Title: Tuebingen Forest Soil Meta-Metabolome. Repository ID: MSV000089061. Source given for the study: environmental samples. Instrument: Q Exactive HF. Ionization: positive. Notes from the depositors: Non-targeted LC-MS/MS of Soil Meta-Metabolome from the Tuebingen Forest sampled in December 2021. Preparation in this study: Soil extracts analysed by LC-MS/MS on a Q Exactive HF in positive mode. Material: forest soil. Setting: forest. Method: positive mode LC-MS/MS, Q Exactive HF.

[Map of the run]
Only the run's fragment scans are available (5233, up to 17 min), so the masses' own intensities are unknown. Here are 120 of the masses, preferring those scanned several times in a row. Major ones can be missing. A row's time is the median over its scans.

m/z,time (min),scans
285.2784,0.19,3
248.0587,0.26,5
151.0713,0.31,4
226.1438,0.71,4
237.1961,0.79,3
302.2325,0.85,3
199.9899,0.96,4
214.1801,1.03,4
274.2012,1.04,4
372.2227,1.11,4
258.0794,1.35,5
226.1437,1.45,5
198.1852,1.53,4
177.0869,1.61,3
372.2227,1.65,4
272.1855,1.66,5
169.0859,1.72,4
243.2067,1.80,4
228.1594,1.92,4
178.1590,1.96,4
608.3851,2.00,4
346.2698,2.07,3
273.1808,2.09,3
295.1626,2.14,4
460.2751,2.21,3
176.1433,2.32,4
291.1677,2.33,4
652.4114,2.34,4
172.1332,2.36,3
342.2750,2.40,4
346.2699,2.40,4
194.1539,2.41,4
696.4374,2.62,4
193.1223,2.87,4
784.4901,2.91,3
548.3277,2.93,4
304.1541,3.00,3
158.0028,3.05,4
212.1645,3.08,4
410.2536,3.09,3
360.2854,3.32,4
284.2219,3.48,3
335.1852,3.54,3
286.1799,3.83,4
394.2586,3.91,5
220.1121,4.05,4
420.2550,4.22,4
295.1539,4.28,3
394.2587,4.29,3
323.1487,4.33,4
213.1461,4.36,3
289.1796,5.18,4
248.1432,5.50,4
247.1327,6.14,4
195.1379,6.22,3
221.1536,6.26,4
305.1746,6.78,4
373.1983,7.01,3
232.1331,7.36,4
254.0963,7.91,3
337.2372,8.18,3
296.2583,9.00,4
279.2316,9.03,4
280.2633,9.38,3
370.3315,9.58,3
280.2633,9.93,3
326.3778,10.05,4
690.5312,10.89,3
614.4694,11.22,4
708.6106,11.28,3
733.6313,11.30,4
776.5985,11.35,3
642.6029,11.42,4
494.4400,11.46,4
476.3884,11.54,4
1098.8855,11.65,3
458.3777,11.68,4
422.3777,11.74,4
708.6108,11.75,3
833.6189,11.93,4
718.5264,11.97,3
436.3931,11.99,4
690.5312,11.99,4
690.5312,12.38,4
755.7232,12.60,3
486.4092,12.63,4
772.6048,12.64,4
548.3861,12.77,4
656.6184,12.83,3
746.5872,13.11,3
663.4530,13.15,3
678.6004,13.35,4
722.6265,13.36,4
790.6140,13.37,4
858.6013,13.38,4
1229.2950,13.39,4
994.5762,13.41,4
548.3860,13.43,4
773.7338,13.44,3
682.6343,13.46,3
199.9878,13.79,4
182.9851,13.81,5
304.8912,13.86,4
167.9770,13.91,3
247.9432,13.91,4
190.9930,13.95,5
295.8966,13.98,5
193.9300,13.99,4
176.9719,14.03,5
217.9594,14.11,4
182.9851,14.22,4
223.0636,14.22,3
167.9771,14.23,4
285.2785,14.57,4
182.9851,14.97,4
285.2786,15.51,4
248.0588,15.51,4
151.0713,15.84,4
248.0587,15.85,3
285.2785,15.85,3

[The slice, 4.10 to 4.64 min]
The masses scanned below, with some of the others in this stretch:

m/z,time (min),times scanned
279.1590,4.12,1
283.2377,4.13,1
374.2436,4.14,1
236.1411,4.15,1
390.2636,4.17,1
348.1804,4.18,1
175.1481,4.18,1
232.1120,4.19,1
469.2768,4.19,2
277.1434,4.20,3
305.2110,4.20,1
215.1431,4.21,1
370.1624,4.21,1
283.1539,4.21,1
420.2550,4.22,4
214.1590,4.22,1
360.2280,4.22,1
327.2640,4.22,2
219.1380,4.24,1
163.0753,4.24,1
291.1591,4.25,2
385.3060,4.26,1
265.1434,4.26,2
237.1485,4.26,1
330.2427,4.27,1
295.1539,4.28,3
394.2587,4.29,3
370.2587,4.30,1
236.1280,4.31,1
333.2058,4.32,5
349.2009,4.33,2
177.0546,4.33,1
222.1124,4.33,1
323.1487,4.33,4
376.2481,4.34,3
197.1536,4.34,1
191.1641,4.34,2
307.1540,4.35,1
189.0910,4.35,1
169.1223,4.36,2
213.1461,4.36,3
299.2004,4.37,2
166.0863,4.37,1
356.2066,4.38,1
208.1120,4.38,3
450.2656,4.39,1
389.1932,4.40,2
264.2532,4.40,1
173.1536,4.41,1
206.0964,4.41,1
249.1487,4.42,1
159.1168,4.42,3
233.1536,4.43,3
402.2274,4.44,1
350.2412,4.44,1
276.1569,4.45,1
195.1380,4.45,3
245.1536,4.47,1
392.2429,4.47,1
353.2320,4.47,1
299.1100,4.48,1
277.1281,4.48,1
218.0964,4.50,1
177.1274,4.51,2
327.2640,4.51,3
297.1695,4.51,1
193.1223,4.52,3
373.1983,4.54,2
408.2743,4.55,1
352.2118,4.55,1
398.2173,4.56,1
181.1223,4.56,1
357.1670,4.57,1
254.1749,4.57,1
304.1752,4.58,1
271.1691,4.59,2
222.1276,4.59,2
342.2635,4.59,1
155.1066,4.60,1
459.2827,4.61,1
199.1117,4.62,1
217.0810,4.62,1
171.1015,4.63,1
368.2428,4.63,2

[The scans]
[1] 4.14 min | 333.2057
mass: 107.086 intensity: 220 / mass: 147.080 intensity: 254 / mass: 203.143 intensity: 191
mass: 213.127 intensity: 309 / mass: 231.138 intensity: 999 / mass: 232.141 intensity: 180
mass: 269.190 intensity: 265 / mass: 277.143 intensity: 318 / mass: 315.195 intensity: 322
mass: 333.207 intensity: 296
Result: Fragments: 315.195 C20H27O3+, 277.143 C16H21O4+, 231.138 C15H19O2+, 213.127 C15H17O+. Composition C20H29O4+; not identified further. Confidence 1.00.

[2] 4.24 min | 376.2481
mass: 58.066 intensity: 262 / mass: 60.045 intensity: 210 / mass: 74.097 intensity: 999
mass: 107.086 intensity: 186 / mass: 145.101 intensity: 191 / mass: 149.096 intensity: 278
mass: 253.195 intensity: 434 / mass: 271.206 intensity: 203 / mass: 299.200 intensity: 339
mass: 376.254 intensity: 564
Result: Small ions: 149.096 C10H13O+, 107.086 C8H11+, 74.097 C4H12N+.

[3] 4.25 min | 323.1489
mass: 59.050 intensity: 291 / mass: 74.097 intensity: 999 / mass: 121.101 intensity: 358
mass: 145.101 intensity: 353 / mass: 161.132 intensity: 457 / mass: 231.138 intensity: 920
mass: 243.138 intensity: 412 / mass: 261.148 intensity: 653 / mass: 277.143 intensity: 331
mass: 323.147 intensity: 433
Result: Losses from the precursor: CH2O2 to 277.143. Peaks explained: 261.148 C16H21O3+, 231.138 C15H19O2+. C17H23O6+; most likely C17H22O6 as [M+H]+. No structure assigned. Confidence 0.84.
Structure candidates for C17H22O6 [M+H]+, most likely first: CC(C)(C)C12CC3OC(=O)C4(CCCC34C13COC(=O)C3O)O2, p=0.07; CC1CCC23C4C(=O)OC2(OC2OC(=O)C4C2(C)C3(C)C)C1O, p=0.03; not listed, p=0.90

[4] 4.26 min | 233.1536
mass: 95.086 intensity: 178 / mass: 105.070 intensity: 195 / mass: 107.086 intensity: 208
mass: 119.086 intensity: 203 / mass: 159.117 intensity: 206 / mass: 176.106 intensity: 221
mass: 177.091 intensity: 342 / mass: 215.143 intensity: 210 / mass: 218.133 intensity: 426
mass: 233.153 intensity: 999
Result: Losses from the precursor: H2O to 215.143, C4H8 to 177.091. Assigned ions: 215.143 C15H19O+, 177.091 C11H13O2+, 119.086 C9H11+, 107.086 C8H11+, 105.070 C8H9+, 95.086 C7H11+. Composition C15H21O2+; not identified further. Confidence 0.99.

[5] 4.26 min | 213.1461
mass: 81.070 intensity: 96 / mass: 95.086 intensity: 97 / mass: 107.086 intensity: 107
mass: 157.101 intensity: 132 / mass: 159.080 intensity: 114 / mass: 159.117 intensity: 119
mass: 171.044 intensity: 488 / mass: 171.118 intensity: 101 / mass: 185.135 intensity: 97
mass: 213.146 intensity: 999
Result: Best ion formula, uncertain: C10H22NaO3+. Another ion of the same compound would help confirm this.

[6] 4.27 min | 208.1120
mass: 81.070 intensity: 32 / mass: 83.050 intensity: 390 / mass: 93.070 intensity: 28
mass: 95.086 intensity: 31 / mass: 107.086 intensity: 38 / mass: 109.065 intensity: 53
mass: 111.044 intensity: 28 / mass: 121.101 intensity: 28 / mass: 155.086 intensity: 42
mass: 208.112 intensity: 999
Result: Composition C15H14N+; not identified further. Another ion of the same compound would help confirm this.

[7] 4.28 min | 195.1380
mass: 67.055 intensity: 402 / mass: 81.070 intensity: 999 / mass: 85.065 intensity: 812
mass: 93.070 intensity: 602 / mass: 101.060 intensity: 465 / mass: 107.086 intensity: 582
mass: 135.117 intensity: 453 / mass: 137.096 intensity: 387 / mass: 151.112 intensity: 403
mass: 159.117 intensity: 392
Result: Fragments: 93.070 C7H9+, 85.065 C5H9O+, 81.070 C6H9+. Composition C12H19O2+; not identified further. Confidence 1.00.

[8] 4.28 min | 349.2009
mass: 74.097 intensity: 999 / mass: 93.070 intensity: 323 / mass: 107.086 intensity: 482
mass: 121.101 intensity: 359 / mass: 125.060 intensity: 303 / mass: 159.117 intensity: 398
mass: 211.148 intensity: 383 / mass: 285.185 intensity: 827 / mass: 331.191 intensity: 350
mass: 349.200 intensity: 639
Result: Losses from the precursor: H2O to 331.191, CH2O2 + H2O to 285.185. Assigned product ions: 331.191 C20H27O4+, 285.185 C19H25O2+, 211.148 C16H19+, 125.060 C7H9O2+, 107.086 C8H11+, 93.070 C7H9+. C20H29O5+; most likely C20H28O5 as [M+H]+. No structure assigned. Confidence 0.73.

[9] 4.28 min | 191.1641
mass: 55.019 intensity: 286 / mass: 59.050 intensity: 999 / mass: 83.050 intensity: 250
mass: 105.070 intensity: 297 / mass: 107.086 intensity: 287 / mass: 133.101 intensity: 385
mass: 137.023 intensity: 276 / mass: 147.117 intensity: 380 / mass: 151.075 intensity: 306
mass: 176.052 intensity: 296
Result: Peaks explained: 107.086 C8H11+, 59.050 C3H7O+. C10H23O3+; most likely C10H22O3 as [M+H]+. No structure assigned.

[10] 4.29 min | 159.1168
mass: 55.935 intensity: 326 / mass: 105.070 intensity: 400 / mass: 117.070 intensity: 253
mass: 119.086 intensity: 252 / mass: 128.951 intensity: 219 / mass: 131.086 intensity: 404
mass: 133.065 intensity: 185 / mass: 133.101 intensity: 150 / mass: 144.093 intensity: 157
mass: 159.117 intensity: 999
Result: Peaks explained: 117.070 C9H9+, 105.070 C8H9+. Composition C12H15+; not identified further. Confidence 0.94.

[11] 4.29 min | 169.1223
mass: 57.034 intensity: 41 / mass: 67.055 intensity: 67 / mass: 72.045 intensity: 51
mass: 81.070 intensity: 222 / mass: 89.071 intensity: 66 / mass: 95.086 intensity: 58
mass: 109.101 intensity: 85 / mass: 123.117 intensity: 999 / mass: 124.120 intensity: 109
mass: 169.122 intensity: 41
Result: Assigned ions: 123.117 C9H15+, 109.101 C8H13+, 81.070 C6H9+. C10H17O2+; most likely C10H16O2 as [M+H]+. No structure assigned. Confidence 0.96.
Structure candidates for C10H16O2 [M+H]+, most likely first: Geranic acid, CC(C)=CCCC(C)=CC(=O)O, p=0.37; CC1COC(=O)C2C(C)CCC12, p=0.11; Chrysanthemic acid, CC(C)=CC1C(C(=O)O)C1(C)C, p=0.08; 2-tert-butyl-4-methyl-2,3-dihydropyran-6-one, CC1=CC(=O)OC(C(C)(C)C)C1, p=0.04; 6,6-dimethyl-3-propan-2-ylideneoxan-2-one, CC(C)=C1CCC(C)(C)OC1=O, p=0.03; not listed, p=0.37

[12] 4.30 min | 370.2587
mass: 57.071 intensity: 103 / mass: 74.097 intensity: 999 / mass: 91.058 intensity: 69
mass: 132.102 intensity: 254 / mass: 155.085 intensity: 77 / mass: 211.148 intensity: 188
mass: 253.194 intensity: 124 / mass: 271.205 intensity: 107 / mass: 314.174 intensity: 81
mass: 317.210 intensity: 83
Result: Assigned ions: 155.085 C12H11+, 57.071 C4H9+. Composition C20H36NO5+; not identified further. Confidence 1.00.

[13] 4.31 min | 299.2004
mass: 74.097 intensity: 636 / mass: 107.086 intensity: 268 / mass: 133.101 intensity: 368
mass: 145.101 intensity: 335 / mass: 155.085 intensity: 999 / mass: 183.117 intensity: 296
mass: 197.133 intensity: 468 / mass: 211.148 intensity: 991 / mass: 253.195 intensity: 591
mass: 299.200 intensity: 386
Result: Peaks explained: 253.195 C19H25+, 211.148 C16H19+, 197.133 C15H17+, 155.085 C12H11+. Composition C20H27O2+; not identified further. Confidence 1.00.

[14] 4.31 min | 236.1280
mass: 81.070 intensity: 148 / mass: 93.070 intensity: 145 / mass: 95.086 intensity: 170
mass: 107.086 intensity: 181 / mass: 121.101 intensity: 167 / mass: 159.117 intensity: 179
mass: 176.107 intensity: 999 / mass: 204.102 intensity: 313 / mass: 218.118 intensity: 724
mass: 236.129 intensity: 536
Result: Assigned product ions: 218.118 C13H16NO2+, 176.107 C11H14NO+. Composition C13H18NO3+; not identified further. Confidence 0.98.

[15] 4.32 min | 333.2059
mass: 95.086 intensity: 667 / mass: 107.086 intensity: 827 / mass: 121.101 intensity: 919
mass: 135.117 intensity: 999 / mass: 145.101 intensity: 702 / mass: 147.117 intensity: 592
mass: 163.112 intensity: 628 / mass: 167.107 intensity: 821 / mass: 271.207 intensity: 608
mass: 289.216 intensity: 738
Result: Peaks explained: 289.216 C19H29O2+, 167.107 C10H15O2+, 163.112 C11H15O+, 135.117 C10H15+, 107.086 C8H11+, 95.086 C7H11+. Composition C20H29O4+; not identified further. Confidence 1.00.

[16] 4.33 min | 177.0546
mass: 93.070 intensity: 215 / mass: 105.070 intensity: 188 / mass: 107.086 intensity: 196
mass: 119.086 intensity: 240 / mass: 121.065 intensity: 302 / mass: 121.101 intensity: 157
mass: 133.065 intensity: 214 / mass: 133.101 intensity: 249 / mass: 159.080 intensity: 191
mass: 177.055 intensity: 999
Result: Losses from the precursor: CO2 to 133.065. Fragments: 133.065 C9H9O+, 121.065 C8H9O+, 93.070 C7H9+. Composition C10H9O3+; not identified further.

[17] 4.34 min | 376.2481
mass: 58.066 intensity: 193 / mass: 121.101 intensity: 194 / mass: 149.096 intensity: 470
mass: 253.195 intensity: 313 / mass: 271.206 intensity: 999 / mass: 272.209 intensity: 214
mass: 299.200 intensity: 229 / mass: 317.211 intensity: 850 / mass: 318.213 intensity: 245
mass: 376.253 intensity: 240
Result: Fragment formulas: 317.211 C20H29O3+, 271.206 C19H27O+. Composition C22H34NO4+; not identified further. Confidence 0.99. Class: Prenol lipids.

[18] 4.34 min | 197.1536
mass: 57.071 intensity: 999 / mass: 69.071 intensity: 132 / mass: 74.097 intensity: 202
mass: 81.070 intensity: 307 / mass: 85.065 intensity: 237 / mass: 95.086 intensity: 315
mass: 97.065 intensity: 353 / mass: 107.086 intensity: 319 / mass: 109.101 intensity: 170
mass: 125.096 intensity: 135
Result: Fragment formulas: 97.065 C6H9O+, 57.071 C4H9+. Composition C12H21O2+; not identified further. Confidence 1.00.

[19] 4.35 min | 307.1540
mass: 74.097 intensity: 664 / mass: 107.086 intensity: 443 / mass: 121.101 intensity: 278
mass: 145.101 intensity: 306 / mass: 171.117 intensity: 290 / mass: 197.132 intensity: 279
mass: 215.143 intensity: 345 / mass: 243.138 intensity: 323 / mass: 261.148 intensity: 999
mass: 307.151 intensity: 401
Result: Losses from the precursor: CH2O2 to 261.148, CH2O2 + H2O to 243.138. C17H23O5+; most likely C17H22O5 as [M+H]+. No structure assigned. Confidence 0.72.
Structure candidates for C17H22O5 [M+H]+, most likely first: Tenulin, CC1CC2OC(=O)C3(C)C2C(OC3(C)O)C2(C)C(=O)C=CC12, p=0.19; CC1CCC23C4C(=O)OC2(C1)OC1OC(=O)C4C1(C)C3(C)C, p=0.07; CC(C)(C)C1C2OC(=O)C1C1(C)CC3OC34C(=O)OC2C14C, p=0.06; not listed, p=0.68

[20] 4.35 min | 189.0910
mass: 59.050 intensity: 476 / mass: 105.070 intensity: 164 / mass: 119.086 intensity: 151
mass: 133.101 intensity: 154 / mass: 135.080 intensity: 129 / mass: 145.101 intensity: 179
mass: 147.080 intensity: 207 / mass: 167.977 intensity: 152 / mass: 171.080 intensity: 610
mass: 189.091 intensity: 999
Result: Assigned ions: 171.080 C12H11O+, 59.050 C3H7O+. Composition C12H13O2+; not identified further. Confidence 0.99.

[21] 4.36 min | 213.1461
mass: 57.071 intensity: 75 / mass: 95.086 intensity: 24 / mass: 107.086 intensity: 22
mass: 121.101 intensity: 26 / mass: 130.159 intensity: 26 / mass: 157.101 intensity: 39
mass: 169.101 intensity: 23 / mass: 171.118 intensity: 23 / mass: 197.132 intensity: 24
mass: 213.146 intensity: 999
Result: Appears at about the same time as scan 9, and together they fit one molecule, C10H22O3, as [M+H]+ there and [M+Na]+ here. That would make the ion C10H22NaO3+.

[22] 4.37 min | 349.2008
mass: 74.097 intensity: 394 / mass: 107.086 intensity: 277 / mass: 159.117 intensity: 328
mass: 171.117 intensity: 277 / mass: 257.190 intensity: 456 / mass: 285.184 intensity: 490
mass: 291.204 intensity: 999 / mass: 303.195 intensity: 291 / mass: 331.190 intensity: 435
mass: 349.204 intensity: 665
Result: Losses from the precursor: H2O to 331.190, CH2O2 to 303.195, CH2O2 + H2O to 285.184. Small ions: 171.117 C13H15+, 107.086 C8H11+, 74.097 C4H12N+.

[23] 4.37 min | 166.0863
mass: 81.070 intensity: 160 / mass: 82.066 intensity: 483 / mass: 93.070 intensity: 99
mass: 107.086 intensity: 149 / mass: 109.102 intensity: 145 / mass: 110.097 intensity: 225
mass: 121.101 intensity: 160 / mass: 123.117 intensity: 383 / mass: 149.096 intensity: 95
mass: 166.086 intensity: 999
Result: Assigned product ions: 110.097 C7H12N+, 82.066 C5H8N+. C9H12NO2+; most likely C9H11NO2 as [M+H]+. No structure assigned. Confidence 0.82.

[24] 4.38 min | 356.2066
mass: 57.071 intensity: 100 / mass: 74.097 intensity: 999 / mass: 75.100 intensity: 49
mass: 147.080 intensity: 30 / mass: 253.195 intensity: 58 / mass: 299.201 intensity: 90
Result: Fragments: 74.097 C4H12N+, 57.071 C4H9+. Best ion formula, uncertain: C18H30NO6+. Confidence 0.58.

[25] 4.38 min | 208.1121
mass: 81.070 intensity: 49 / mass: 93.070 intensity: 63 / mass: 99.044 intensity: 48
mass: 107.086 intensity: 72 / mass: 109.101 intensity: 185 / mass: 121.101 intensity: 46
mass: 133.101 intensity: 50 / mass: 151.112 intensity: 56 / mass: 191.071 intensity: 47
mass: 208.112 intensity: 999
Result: Assigned ions: 93.070 C7H9+, 81.070 C6H9+. Best ion formula, uncertain: C15H14N+.

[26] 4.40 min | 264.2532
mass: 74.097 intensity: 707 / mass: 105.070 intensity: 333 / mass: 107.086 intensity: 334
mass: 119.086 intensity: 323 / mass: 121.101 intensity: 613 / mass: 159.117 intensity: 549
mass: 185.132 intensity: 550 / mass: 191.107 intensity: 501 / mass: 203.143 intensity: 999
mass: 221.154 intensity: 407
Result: Small ions: 74.097 C4H12N+.

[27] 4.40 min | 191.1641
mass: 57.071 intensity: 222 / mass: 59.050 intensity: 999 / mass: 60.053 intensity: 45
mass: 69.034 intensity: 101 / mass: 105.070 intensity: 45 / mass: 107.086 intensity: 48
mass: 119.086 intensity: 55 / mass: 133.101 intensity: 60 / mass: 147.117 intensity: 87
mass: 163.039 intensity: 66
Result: Peaks explained: 107.086 C8H11+, 69.034 C4H5O+, 59.050 C3H7O+, 57.071 C4H9+. C10H23O3+; most likely C10H22O3 as [M+H]+. No structure assigned. Confidence 0.98.
Structure candidates for C10H22O3 [M+H]+, most likely first: 3-(3-butoxypropoxy)propan-1-ol, CCCCOCCCOCCCO (in silico), p=0.08; 1-(1-butoxypropan-2-yloxy)propan-2-ol, CCCCOCC(C)OCC(C)O, p=0.07; not listed, p=0.85

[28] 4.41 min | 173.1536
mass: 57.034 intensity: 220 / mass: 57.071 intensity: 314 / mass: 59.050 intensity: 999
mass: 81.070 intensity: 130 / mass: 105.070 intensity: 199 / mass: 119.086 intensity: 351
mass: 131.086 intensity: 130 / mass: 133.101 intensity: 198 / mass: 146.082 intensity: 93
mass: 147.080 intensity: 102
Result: Elutes with scan 9, and together they fit one molecule, C10H22O3, as [M+H]+ there and [M+H-H2O]+ here. So this ion is probably C10H21O2+.
Structure candidates for C10H20O2 [M+H]+, most likely first: Heptanal propyleneglycol acetal, CCCCCCC1OCC(C)O1, p=0.17; 2,4-dimethyl-2-pentyl-1,3-dioxolane, CCCCCC1(C)OCC(C)O1, p=0.05; not listed, p=0.78

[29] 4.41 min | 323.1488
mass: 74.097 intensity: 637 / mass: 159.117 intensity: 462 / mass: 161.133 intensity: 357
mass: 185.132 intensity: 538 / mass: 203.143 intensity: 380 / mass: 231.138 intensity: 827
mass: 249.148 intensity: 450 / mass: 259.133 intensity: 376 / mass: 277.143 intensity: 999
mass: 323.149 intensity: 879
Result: Peaks explained: 277.143 C16H21O4+, 259.133 C16H19O3+, 249.148 C15H21O3+, 231.138 C15H19O2+, 203.143 C14H19O+, 185.132 C14H17+. C17H23O6+; most likely C17H22O6 as [M+H]+. No structure assigned. Confidence 0.91.

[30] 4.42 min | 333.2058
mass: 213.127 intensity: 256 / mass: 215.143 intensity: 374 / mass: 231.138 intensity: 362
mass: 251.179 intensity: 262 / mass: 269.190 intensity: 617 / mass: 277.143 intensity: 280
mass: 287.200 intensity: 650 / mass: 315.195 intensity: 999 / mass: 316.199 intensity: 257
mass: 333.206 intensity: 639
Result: Assigned ions: 315.195 C20H27O3+, 287.200 C19H27O2+, 269.190 C19H25O+. Composition C20H29O4+; not identified further. Confidence 1.00.

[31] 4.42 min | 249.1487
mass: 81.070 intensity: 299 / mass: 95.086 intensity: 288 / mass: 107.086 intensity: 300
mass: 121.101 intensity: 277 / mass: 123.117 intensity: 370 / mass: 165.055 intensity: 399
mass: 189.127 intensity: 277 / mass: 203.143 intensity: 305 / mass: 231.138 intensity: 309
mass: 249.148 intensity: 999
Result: Fragment formulas: 231.138 C15H19O2+, 203.143 C14H19O+, 165.055 C9H9O3+, 123.117 C9H15+. Composition C15H21O3+; not identified further. Confidence 1.00.

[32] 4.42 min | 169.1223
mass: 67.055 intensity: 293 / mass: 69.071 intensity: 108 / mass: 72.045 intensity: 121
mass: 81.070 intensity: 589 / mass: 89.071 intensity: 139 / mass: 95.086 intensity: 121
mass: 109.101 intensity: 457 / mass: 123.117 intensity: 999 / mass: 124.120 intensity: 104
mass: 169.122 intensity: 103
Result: Peaks explained: 123.117 C9H15+, 109.101 C8H13+, 81.070 C6H9+, 67.055 C5H7+. C10H17O2+; most likely C10H16O2 as [M+H]+. No structure assigned. Confidence 0.95.
Structure candidates for C10H16O2 [M+H]+, most likely first: Geranic acid, CC(C)=CCCC(C)=CC(=O)O, p=0.11; Chrysanthemic acid, CC(C)=CC1C(C(=O)O)C1(C)C, p=0.07; CC1COC(=O)C2C(C)CCC12, p=0.06; not listed, p=0.76

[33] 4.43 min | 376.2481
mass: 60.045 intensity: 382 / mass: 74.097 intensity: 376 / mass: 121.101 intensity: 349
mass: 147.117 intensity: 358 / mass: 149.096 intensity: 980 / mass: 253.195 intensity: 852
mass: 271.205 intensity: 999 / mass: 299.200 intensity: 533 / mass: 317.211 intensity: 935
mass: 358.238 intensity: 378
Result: Losses from the precursor: H2O to 358.238. Small ions: 149.096 C10H13O+, 74.097 C4H12N+.

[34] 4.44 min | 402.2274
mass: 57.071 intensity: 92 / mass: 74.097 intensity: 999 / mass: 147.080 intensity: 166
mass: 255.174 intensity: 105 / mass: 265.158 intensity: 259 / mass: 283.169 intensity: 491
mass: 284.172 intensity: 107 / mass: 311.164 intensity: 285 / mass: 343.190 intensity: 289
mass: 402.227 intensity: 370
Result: Losses from the precursor: C3H9NO2 to 311.164. Fragment formulas: 283.169 C19H23O2+, 74.097 C4H12N+. Best ion formula, uncertain: C23H32NO5+. Confidence 0.65.

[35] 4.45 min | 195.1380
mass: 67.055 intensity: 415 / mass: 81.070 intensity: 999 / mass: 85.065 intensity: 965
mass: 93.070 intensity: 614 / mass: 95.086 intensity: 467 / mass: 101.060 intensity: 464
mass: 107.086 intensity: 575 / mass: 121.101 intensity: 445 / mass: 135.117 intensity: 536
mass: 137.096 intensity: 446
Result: Composition C12H19O2+; not identified further. Confidence 1.00.

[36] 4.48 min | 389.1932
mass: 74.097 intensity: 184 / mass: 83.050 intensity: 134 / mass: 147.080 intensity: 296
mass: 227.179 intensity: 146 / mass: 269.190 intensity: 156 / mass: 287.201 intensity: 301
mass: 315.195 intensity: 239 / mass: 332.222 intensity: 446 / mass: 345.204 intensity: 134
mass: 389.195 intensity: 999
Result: Losses from the precursor: CO2 to 345.204. Small ions: 83.050 C5H7O+, 74.097 C4H12N+.

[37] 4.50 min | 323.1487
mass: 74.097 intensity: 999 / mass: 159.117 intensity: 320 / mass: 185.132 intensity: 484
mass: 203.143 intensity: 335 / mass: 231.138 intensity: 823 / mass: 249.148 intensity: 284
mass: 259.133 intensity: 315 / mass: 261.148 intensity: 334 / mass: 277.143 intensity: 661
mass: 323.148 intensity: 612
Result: Losses from the precursor: CH2O2 to 277.143, CH2O2 + H2O to 259.133, C2H2O3 to 249.148. Fragments: 277.143 C16H21O4+, 231.138 C15H19O2+, 203.143 C14H19O+, 185.132 C14H17+. C17H23O6+; most likely C17H22O6 as [M+H]+. No structure assigned. Confidence 0.85.
Structure candidates for C17H22O6 [M+H]+, most likely first: CC(C)(C)C12CC3OC(=O)C4(CCCC34C13COC(=O)C3O)O2, p=0.07; CC1CCC23C4C(=O)OC2(OC2OC(=O)C4C2(C)C3(C)C)C1O, p=0.03; not listed, p=0.90

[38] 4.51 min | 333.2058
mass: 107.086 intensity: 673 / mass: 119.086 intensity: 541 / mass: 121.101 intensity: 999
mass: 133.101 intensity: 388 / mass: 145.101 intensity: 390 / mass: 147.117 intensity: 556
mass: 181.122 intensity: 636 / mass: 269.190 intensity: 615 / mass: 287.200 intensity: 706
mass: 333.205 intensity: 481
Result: Fragments: 287.200 C19H27O2+, 107.086 C8H11+. Composition C20H29O4+; not identified further. Confidence 1.00.

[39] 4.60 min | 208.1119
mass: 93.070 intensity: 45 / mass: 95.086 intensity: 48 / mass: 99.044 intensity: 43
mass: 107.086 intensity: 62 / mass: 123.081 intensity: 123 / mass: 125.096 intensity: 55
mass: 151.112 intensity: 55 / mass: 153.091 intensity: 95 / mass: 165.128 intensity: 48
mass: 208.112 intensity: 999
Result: Small ions: 93.070 C7H9+.

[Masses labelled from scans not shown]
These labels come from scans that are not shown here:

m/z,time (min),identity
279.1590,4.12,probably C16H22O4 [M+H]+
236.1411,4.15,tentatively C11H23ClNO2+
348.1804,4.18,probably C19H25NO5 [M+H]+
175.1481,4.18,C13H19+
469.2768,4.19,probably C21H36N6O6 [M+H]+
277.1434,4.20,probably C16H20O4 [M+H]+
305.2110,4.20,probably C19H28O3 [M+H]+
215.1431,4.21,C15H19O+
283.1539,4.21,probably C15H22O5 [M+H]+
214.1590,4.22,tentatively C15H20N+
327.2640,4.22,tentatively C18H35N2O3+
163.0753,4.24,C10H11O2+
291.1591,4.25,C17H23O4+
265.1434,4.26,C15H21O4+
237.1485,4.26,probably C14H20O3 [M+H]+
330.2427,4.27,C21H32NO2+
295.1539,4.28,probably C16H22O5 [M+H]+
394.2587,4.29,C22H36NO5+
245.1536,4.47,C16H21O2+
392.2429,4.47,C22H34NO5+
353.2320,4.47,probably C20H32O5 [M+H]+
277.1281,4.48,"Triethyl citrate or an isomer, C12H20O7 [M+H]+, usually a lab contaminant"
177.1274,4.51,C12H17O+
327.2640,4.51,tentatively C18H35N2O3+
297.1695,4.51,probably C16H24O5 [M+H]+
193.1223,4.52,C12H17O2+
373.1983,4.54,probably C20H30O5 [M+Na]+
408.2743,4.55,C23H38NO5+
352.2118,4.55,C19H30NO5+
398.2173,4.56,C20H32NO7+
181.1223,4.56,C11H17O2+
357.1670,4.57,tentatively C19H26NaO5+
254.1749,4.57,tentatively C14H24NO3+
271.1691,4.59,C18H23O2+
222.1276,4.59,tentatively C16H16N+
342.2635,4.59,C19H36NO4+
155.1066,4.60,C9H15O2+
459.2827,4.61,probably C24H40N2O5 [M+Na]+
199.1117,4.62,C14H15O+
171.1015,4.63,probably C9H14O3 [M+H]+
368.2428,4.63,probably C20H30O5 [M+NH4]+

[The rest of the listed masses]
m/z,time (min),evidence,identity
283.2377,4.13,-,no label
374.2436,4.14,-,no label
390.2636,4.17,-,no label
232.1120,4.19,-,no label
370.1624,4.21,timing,probably [M+Na]+ of the molecule that gives 348.1804 (C19H25NO5)
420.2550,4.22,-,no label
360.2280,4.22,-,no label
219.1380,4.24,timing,probably [M+H-H2O]+ of the molecule that gives 237.1485 (C14H20O3)
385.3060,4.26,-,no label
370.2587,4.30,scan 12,C20H36NO5+
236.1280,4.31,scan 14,C13H18NO3+
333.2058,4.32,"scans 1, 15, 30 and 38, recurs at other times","C20H29O4+ (perhaps background, or a peak's tail)"
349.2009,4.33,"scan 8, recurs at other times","probably C20H28O5 [M+H]+ (perhaps background, or a peak's tail)"
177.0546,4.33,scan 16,probably C10H9O3+
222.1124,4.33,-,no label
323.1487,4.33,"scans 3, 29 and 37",probably C17H22O6 [M+H]+
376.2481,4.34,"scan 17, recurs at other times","C22H34NO4+ (perhaps background, or a peak's tail)"
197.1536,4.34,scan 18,C12H21O2+
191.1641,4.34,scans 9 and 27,probably C10H22O3 [M+H]+
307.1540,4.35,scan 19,probably C17H22O5 [M+H]+
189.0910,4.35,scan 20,C12H13O2+
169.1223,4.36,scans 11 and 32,probably C10H16O2 [M+H]+
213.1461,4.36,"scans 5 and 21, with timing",probably [M+Na]+ of the molecule that gives 191.1641 (C10H22O3)
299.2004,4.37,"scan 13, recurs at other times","C20H27O2+ (perhaps background, or a peak's tail)"
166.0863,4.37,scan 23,probably C9H11NO2 [M+H]+
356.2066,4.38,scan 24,tentatively C18H30NO6+
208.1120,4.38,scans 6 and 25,probably C15H14N+
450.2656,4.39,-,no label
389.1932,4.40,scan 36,no label
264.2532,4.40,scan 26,no label
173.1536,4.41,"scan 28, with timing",probably [M+H-H2O]+ of the molecule that gives 191.1641 (C10H22O3)
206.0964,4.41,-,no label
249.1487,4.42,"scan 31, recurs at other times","C15H21O3+ (perhaps background, or a peak's tail)"
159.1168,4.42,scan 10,C12H15+
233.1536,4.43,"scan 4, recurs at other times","C15H21O2+ (perhaps background, or a peak's tail)"
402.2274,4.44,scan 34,tentatively C23H32NO5+
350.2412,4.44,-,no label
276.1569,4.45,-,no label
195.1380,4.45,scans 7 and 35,C12H19O2+
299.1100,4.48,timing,"probably [M+Na]+ of the molecule that gives 277.1281 (Triethyl citrate or an isomer), usually a lab contaminant"
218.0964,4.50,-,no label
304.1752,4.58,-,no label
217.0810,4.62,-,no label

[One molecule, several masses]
- At 4.18 min, 2 masses probably come from one molecule, C19H25NO5: 348.1804 [M+H]+ and 370.1624 [M+Na]+.
- At 4.26 min, 2 masses probably come from one molecule, C14H20O3: 237.1485 [M+H]+ and 219.1380 [M+H-H2O]+.
- At 4.34 min, 3 masses probably come from one molecule, C10H22O3: 191.1641 [M+H]+, 213.1461 [M+Na]+ and 173.1536 [M+H-H2O]+.
- At 4.48 min, 2 masses probably come from one molecule, Triethyl citrate or an isomer (C12H20O7), usually a lab contaminant: 277.1281 [M+H]+ and 299.1100 [M+Na]+.